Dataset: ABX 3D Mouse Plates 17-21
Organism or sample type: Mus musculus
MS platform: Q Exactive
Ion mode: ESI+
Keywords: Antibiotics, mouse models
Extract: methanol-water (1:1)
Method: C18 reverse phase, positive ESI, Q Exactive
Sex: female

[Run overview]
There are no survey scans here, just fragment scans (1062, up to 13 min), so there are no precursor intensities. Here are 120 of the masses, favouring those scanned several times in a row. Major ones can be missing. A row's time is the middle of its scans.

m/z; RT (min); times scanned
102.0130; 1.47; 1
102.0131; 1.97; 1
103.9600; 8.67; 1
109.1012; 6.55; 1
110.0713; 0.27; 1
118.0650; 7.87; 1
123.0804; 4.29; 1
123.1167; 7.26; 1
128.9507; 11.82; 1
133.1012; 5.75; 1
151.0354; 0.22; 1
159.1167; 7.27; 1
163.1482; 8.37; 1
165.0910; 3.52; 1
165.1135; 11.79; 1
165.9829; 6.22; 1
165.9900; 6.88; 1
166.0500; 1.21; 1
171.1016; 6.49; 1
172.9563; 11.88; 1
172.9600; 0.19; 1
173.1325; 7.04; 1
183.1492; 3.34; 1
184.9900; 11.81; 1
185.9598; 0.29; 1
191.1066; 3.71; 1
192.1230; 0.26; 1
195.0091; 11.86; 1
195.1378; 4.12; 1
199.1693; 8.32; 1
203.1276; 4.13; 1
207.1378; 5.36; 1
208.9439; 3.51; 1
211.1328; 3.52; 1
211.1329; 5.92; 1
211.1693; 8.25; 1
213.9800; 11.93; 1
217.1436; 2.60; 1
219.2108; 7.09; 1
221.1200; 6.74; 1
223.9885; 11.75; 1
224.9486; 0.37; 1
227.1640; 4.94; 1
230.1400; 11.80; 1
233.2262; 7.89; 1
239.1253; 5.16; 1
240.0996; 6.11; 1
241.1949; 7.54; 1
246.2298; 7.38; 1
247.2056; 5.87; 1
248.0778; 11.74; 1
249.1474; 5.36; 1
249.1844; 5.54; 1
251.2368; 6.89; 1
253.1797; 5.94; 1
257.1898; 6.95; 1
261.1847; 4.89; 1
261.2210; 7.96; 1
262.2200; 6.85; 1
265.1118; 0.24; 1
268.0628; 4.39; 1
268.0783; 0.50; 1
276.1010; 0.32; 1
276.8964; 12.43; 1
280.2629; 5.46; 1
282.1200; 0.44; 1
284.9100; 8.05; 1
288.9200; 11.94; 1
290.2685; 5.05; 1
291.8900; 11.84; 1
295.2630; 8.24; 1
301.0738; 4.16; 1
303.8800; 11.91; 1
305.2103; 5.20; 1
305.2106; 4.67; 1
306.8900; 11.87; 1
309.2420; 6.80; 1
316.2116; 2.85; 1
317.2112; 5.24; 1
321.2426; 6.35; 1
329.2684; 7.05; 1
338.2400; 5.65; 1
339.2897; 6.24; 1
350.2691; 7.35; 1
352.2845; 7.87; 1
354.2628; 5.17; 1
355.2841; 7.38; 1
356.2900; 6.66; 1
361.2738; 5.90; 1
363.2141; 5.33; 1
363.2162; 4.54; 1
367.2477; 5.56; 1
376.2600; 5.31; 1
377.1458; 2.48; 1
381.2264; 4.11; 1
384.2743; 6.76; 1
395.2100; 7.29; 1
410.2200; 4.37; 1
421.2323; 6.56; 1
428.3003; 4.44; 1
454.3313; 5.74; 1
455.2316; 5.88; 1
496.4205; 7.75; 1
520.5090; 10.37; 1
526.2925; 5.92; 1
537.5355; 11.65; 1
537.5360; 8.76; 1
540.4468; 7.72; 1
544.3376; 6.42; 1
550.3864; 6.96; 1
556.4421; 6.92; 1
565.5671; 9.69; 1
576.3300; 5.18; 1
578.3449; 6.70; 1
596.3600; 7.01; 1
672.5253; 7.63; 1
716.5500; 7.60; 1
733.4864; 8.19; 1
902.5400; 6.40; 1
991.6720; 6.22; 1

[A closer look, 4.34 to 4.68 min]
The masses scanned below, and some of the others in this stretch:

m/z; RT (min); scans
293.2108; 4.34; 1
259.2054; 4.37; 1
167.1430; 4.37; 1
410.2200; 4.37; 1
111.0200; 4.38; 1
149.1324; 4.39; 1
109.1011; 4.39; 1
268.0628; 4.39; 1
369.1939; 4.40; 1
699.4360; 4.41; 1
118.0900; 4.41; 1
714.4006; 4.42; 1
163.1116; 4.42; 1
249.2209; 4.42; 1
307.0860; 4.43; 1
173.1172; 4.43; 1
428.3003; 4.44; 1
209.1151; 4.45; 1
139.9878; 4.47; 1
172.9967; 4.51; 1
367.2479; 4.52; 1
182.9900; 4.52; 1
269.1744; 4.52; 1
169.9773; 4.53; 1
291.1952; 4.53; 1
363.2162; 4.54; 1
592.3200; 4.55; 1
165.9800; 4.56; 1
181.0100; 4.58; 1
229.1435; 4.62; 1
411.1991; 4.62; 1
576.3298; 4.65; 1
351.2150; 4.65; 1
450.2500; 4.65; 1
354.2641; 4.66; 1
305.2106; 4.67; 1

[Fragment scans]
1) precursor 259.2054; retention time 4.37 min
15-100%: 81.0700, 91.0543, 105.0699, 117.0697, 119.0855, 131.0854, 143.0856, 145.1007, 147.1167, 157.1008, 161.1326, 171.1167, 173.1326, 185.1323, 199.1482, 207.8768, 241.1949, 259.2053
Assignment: The ion is C18H27O+. Class: Fatty Acyls.
Annotated peaks:
  m/z 81.0700 C6H9+
  m/z 91.0543 C7H7+
  m/z 105.0699 C8H9+
  m/z 117.0697 C9H9+
  m/z 119.0855 C9H11+
  m/z 131.0854 C10H11+
  m/z 143.0856 C11H11+
  m/z 145.1007 C11H13+
  m/z 147.1167 C11H15+
  m/z 157.1008 C12H13+
  m/z 161.1326 C12H17+
  m/z 171.1167 C13H15+
  m/z 173.1326 C13H17+
  m/z 185.1323 C14H17+
  m/z 199.1482 C15H19+
  m/z 241.1949 C18H25+
  m/z 259.2053 C18H27O+ precursor

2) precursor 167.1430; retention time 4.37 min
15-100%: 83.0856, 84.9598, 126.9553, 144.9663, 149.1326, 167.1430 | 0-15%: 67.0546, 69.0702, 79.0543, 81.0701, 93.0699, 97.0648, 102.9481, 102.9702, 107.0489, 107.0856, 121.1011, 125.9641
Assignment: The ion is C11H19O+. Some main peaks are unassigned, so the spectrum may be mixed.

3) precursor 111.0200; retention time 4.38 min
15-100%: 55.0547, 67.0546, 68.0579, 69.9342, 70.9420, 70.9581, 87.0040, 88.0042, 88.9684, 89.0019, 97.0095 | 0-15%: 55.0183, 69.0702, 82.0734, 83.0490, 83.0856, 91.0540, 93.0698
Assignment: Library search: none. No confident formula. By mass alone: 55.0183 C3H3O+.

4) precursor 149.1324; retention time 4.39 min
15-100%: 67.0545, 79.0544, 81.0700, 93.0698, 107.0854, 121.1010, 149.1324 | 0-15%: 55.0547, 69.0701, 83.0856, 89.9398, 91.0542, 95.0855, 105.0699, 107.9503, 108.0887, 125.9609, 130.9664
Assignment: The ion is C11H17+.
Annotated peaks:
  m/z 55.0547 C4H7+
  m/z 67.0545 C5H7+
  m/z 69.0701 C5H9+
  m/z 79.0544 C6H7+
  m/z 81.0700 C6H9+
  m/z 83.0856 C6H11+
  m/z 91.0542 C7H7+
  m/z 93.0698 C7H9+
  m/z 95.0855 C7H11+
  m/z 105.0699 C8H9+
  m/z 107.0854 C8H11+
  m/z 121.1010 C9H13+
  m/z 149.1324 C11H17+ precursor

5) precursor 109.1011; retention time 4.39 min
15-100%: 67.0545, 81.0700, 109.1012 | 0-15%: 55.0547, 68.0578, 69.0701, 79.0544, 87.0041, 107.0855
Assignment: The ion is C8H13+.
Annotated peaks:
  m/z 55.0547 C4H7+
  m/z 67.0545 C5H7+
  m/z 79.0544 C6H7+
  m/z 81.0700 C6H9+
  m/z 109.1012 C8H13+ precursor

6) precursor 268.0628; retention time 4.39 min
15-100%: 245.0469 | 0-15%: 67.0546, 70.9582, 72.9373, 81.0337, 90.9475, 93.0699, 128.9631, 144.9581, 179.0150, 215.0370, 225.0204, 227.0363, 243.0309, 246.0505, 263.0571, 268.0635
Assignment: Reads as iron adduct ion (FeC11H18NO3+).

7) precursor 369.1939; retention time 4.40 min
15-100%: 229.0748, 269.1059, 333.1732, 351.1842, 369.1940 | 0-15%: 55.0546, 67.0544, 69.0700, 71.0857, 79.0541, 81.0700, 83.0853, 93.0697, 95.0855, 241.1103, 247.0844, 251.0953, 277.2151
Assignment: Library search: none. Candidate ion formulas, none certain: C16H33O7S+ 0.86. If right, neutral C16H32O7S, [M+H]+. If C16H33O7S+: fragments: 351.1842 C16H31O6S+, 333.1732 C16H29O5S+, 269.1059 C10H21O6S+, 251.0953 C10H19O5S+, 241.1103 C9H21O5S+, 229.0748 C7H17O6S+, 95.0855 C7H11+, 93.0697 C7H9+, 83.0853 C6H11+, 81.0700 C6H9+, 79.0541 C6H7+, 71.0857 C5H11+, 69.0700 C5H9+, 67.0544 C5H7+, 55.0546 C4H7+. Losses from the precursor: H2O to 351.1842, 2 H2O to 333.1732.

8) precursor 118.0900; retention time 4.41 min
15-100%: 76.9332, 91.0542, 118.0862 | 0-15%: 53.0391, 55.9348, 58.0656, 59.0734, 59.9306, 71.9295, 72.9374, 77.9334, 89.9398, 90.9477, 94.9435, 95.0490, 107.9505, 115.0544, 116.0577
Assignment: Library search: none. No confident formula.

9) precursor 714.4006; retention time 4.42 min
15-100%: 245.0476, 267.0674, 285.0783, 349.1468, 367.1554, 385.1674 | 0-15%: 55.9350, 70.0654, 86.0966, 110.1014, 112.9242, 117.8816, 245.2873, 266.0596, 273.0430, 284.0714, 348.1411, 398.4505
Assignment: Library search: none. Candidate ion formulas, none certain: C43H56NO8+ 0.31. By mass alone: 86.0966 C5H12N+, 70.0654 C4H8N+.

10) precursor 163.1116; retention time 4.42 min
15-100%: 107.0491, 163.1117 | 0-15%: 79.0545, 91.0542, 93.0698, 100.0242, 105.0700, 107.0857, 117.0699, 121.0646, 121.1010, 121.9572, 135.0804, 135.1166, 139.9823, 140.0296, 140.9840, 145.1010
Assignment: The ion is C11H15O+.
Annotated peaks:
  m/z 79.0545 C6H7+
  m/z 91.0542 C7H7+
  m/z 93.0698 C7H9+
  m/z 105.0700 C8H9+
  m/z 107.0491 C7H7O+
  m/z 107.0857 C8H11+
  m/z 117.0699 C9H9+
  m/z 121.0646 C8H9O+
  m/z 121.1010 C9H13+
  m/z 135.0804 C9H11O+
  m/z 135.1166 C10H15+
  m/z 145.1010 C11H13+
  m/z 163.1117 C11H15O+ precursor

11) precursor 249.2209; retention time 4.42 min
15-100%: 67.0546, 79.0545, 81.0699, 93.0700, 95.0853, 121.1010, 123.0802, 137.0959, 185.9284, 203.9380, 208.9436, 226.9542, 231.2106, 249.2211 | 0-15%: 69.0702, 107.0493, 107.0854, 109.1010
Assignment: The ion is C17H29O+.

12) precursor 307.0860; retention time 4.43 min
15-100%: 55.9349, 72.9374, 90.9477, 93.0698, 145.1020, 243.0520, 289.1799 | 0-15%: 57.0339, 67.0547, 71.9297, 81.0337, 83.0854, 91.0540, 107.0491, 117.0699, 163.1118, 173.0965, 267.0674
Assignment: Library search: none. No confident formula. By mass alone: 163.1118 C11H15O+, 117.0699 C9H9+, 107.0491 C7H7O+, 93.0698 C7H9+, 91.0540 C7H7+, 83.0854 C6H11+, 81.0337 C5H5O+, 67.0547 C5H7+, 57.0339 C3H5O+.

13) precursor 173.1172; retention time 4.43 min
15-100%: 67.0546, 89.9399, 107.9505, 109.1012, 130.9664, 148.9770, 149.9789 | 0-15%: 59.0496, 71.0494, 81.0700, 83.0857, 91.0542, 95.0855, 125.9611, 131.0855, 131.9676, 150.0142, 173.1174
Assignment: C9H17O3+; most likely C9H16O3 as [M+H]+. No structure assigned.
Annotated peaks:
  m/z 59.0496 C3H7O+
  m/z 67.0546 C5H7+
  m/z 71.0494 C4H7O+
  m/z 81.0700 C6H9+
  m/z 83.0857 C6H11+
  m/z 91.0542 C7H7+
  m/z 95.0855 C7H11+
  m/z 109.1012 C8H13+
  m/z 173.1174 C9H17O3+ precursor

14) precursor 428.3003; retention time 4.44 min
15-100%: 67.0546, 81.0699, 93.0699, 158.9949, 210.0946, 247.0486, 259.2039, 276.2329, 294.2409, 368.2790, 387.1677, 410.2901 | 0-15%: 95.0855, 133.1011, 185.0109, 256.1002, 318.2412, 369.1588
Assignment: The ion is C23H42NO6+.
Annotated peaks:
  m/z 67.0546 C5H7+
  m/z 81.0699 C6H9+
  m/z 93.0699 C7H9+
  m/z 95.0855 C7H11+
  m/z 133.1011 C10H13+
  m/z 276.2329 C18H30NO+
  m/z 368.2790 C21H38NO4+
  m/z 410.2901 C23H40NO5+

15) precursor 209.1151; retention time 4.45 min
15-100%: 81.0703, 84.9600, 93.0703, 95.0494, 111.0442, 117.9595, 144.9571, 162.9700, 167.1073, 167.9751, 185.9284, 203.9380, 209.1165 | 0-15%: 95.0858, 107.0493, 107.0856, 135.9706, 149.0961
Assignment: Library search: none. No confident formula. By mass alone: 95.0858 C7H11+, 81.0703 C6H9+.

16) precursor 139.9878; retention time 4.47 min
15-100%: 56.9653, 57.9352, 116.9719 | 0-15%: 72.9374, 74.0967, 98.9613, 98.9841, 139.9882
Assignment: Reads as inorganic or metal-containing ion.

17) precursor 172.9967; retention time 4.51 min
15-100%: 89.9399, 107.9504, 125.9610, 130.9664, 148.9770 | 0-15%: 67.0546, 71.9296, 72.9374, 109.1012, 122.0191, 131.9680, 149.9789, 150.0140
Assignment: Reads as inorganic or metal-containing ion.

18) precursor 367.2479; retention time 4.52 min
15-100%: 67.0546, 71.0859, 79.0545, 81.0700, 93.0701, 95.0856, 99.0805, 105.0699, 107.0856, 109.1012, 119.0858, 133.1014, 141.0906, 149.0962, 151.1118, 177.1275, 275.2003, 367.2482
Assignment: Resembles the [M+H-H2O]+ spectrum of FA 18:2;O3 (m/z 311.2217); the precursor differs by +C3H4O. 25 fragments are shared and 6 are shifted. That gives C21H35O5+. The formula is firmer than the structure.
Annotated peaks:
  m/z 67.0546 C5H7+
  m/z 79.0545 C6H7+
  m/z 81.0700 C6H9+
  m/z 93.0701 C7H9+
  m/z 95.0856 C7H11+
  m/z 105.0699 C8H9+
  m/z 107.0856 C8H11+
  m/z 109.1012 C8H13+
  m/z 119.0858 C9H11+
  m/z 133.1014 C10H13+
  m/z 149.0962 C10H13O+
  m/z 151.1118 C10H15O+
  m/z 177.1275 C12H17O+
  m/z 275.2003 C18H27O2+
  m/z 367.2482 C21H35O5+ precursor

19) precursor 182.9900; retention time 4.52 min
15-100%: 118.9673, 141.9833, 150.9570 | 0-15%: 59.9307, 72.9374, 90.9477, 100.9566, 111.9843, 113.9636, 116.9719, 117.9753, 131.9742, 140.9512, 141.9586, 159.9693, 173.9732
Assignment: Reads as inorganic or metal-containing ion.

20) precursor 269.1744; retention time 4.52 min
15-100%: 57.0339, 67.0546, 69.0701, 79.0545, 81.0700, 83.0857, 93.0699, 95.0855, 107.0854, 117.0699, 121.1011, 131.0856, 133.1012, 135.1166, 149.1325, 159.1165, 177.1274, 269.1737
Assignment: The ion is C15H25O4+.
Annotated peaks:
  m/z 57.0339 C3H5O+
  m/z 67.0546 C5H7+
  m/z 69.0701 C5H9+
  m/z 79.0545 C6H7+
  m/z 81.0700 C6H9+
  m/z 83.0857 C6H11+
  m/z 93.0699 C7H9+
  m/z 95.0855 C7H11+
  m/z 107.0854 C8H11+
  m/z 117.0699 C9H9+
  m/z 121.1011 C9H13+
  m/z 131.0856 C10H11+
  m/z 133.1012 C10H13+
  m/z 135.1166 C10H15+
  m/z 149.1325 C11H17+
  m/z 159.1165 C12H15+
  m/z 177.1274 C12H17O+
  m/z 269.1737 C15H25O4+ precursor

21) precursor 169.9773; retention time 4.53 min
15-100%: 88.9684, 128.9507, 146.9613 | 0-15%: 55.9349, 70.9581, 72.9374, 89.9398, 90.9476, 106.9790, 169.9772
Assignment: Reads as inorganic or metal-containing ion.

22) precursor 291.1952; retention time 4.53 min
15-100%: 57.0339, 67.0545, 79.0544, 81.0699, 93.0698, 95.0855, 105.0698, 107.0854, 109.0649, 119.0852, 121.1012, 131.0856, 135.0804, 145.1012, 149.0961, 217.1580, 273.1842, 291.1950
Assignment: The ion is C18H27O3+.
Annotated peaks:
  m/z 57.0339 C3H5O+
  m/z 67.0545 C5H7+
  m/z 79.0544 C6H7+
  m/z 81.0699 C6H9+
  m/z 93.0698 C7H9+
  m/z 95.0855 C7H11+
  m/z 105.0698 C8H9+
  m/z 107.0854 C8H11+
  m/z 109.0649 C7H9O+
  m/z 119.0852 C9H11+
  m/z 121.1012 C9H13+
  m/z 131.0856 C10H11+
  m/z 135.0804 C9H11O+
  m/z 145.1012 C11H13+
  m/z 149.0961 C10H13O+
  m/z 217.1580 C15H21O+
  m/z 273.1842 C18H25O2+
  m/z 291.1950 C18H27O3+ precursor

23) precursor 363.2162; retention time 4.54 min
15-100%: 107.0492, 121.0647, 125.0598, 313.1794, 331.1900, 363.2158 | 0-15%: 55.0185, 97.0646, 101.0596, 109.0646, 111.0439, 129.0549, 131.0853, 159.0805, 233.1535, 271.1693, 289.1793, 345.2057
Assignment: The ion is C21H31O5+.
Candidates for C21H30O5 [M+H]+, with the chance of each:
  CCCCCC(=O)C=CC1=C(CC2OC2CCCC(=O)OC)C(=O)CC1 (in silico), p=0.05
  CCCCCC#CCC1C=CC(=O)C1C(O)C1OC1CCCC(=O)OC, p=0.04
  something else, p=0.91
Annotated peaks:
  m/z 55.0185 C3H3O+
  m/z 97.0646 C6H9O+
  m/z 101.0596 C5H9O2+
  m/z 107.0492 C7H7O+
  m/z 109.0646 C7H9O+
  m/z 111.0439 C6H7O2+
  m/z 121.0647 C8H9O+
  m/z 125.0598 C7H9O2+
  m/z 129.0549 C6H9O3+
  m/z 131.0853 C10H11+
  m/z 159.0805 C11H11O+
  m/z 233.1535 C15H21O2+
  m/z 271.1693 C18H23O2+
  m/z 289.1793 C18H25O3+
  m/z 313.1794 C20H25O3+
  m/z 331.1900 C20H27O4+
  m/z 345.2057 C21H29O4+
  m/z 363.2158 C21H31O5+ precursor

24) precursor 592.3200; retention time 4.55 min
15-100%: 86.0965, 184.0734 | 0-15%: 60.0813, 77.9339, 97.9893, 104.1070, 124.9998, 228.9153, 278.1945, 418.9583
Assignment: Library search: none. No confident formula. By mass alone: 104.1070 C5H14NO+, 86.0965 C5H12N+.

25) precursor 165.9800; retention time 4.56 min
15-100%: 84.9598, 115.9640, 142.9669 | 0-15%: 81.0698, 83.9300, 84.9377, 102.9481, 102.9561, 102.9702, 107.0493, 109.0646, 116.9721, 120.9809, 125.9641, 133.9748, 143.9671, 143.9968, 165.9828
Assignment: Reads as inorganic or metal-containing ion.

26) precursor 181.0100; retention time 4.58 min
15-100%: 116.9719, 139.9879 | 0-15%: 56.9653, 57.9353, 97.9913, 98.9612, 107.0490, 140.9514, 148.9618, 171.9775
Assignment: Reads as inorganic or metal-containing ion.

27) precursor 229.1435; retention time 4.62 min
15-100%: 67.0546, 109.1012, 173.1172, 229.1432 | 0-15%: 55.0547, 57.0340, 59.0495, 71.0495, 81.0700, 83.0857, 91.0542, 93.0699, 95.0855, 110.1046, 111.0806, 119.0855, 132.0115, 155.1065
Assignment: C12H21O4+; most likely C12H20O4 as [M+H]+. No structure assigned.
Annotated peaks:
  m/z 57.0340 C3H5O+
  m/z 67.0546 C5H7+
  m/z 81.0700 C6H9+
  m/z 83.0857 C6H11+
  m/z 91.0542 C7H7+
  m/z 95.0855 C7H11+
  m/z 109.1012 C8H13+
  m/z 119.0855 C9H11+
  m/z 155.1065 C9H15O2+
  m/z 173.1172 C9H17O3+
  m/z 229.1432 C12H21O4+ precursor

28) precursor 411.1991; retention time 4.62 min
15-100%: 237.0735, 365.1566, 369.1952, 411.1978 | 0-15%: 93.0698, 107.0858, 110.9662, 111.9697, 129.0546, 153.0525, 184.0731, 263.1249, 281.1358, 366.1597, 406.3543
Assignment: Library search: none. Candidate ion formulas, none certain: C19H32NaO8+ 0.56. If right, neutral C19H32O8, [M+Na]+. If C19H32NaO8+: peaks explained: 365.1566 C17H26NaO7+, 281.1358 C13H22NaO5+, 263.1249 C13H20NaO4+, 237.0735 C10H14NaO5+, 153.0525 C6H10NaO3+, 129.0546 C6H9O3+, 107.0858 C8H11+, 93.0698 C7H9+. Losses from the precursor: C2H6O to 365.1566.

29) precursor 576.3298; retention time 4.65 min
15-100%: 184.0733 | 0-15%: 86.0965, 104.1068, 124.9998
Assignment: C28H51NO9P+; most likely C28H50NO9P as [M+H]+. No structure assigned. Class: Glycerophospholipids.
Annotated peaks:
  m/z 86.0965 C5H12N+
  m/z 104.1068 C5H14NO+
  m/z 184.0733 C5H15NO4P+

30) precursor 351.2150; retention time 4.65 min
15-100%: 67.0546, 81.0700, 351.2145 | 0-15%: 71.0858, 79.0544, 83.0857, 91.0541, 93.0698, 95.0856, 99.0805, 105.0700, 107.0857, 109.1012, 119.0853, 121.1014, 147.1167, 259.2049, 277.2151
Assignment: The ion is C20H31O5+. A better scan would help confirm this.
Annotated peaks:
  m/z 67.0546 C5H7+
  m/z 71.0858 C5H11+
  m/z 79.0544 C6H7+
  m/z 81.0700 C6H9+
  m/z 83.0857 C6H11+
  m/z 91.0541 C7H7+
  m/z 93.0698 C7H9+
  m/z 95.0856 C7H11+
  m/z 99.0805 C6H11O+
  m/z 105.0700 C8H9+
  m/z 107.0857 C8H11+
  m/z 109.1012 C8H13+
  m/z 119.0853 C9H11+
  m/z 121.1014 C9H13+
  m/z 147.1167 C11H15+
  m/z 259.2049 C18H27O+
  m/z 351.2145 C20H31O5+ precursor

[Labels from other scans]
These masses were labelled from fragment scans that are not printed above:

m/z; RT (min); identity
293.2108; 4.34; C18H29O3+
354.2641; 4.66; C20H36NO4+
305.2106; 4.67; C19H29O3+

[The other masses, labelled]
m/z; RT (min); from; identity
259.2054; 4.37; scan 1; C18H27O+
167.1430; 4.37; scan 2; probably C11H19O+ (the spectrum may be mixed)
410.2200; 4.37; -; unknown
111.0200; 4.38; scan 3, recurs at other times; unknown (perhaps background, or a peak's tail)
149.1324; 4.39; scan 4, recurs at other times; C11H17+ (perhaps background, or a peak's tail)
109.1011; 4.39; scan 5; C8H13+
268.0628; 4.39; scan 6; probably an iron adduct ion
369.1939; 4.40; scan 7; unknown
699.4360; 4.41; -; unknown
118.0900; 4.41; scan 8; unknown
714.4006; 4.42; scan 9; unknown
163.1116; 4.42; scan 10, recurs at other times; C11H15O+ (perhaps background, or a peak's tail)
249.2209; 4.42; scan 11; probably C17H29O+
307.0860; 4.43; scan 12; unknown
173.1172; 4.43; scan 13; probably C9H16O3 [M+H]+
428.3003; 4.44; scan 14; C23H42NO6+
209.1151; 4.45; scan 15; unknown
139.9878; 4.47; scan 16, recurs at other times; probably an inorganic or metal-containing ion (perhaps background, or a peak's tail)
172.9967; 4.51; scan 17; probably an inorganic or metal-containing ion
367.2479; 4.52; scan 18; C21H35O5+
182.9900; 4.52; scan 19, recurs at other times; probably an inorganic or metal-containing ion (perhaps background, or a peak's tail)
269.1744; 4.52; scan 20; C15H25O4+
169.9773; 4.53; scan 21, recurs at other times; probably an inorganic or metal-containing ion (perhaps background, or a peak's tail)
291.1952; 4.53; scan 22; C18H27O3+
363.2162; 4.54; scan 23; C21H31O5+
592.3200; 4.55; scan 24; unknown
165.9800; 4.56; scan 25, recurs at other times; probably an inorganic or metal-containing ion (perhaps background, or a peak's tail)
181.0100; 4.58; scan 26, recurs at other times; probably an inorganic or metal-containing ion (perhaps background, or a peak's tail)
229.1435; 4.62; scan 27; probably C12H20O4 [M+H]+
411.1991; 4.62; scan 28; unknown
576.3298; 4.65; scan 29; probably C28H50NO9P [M+H]+
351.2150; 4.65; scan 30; probably C20H31O5+
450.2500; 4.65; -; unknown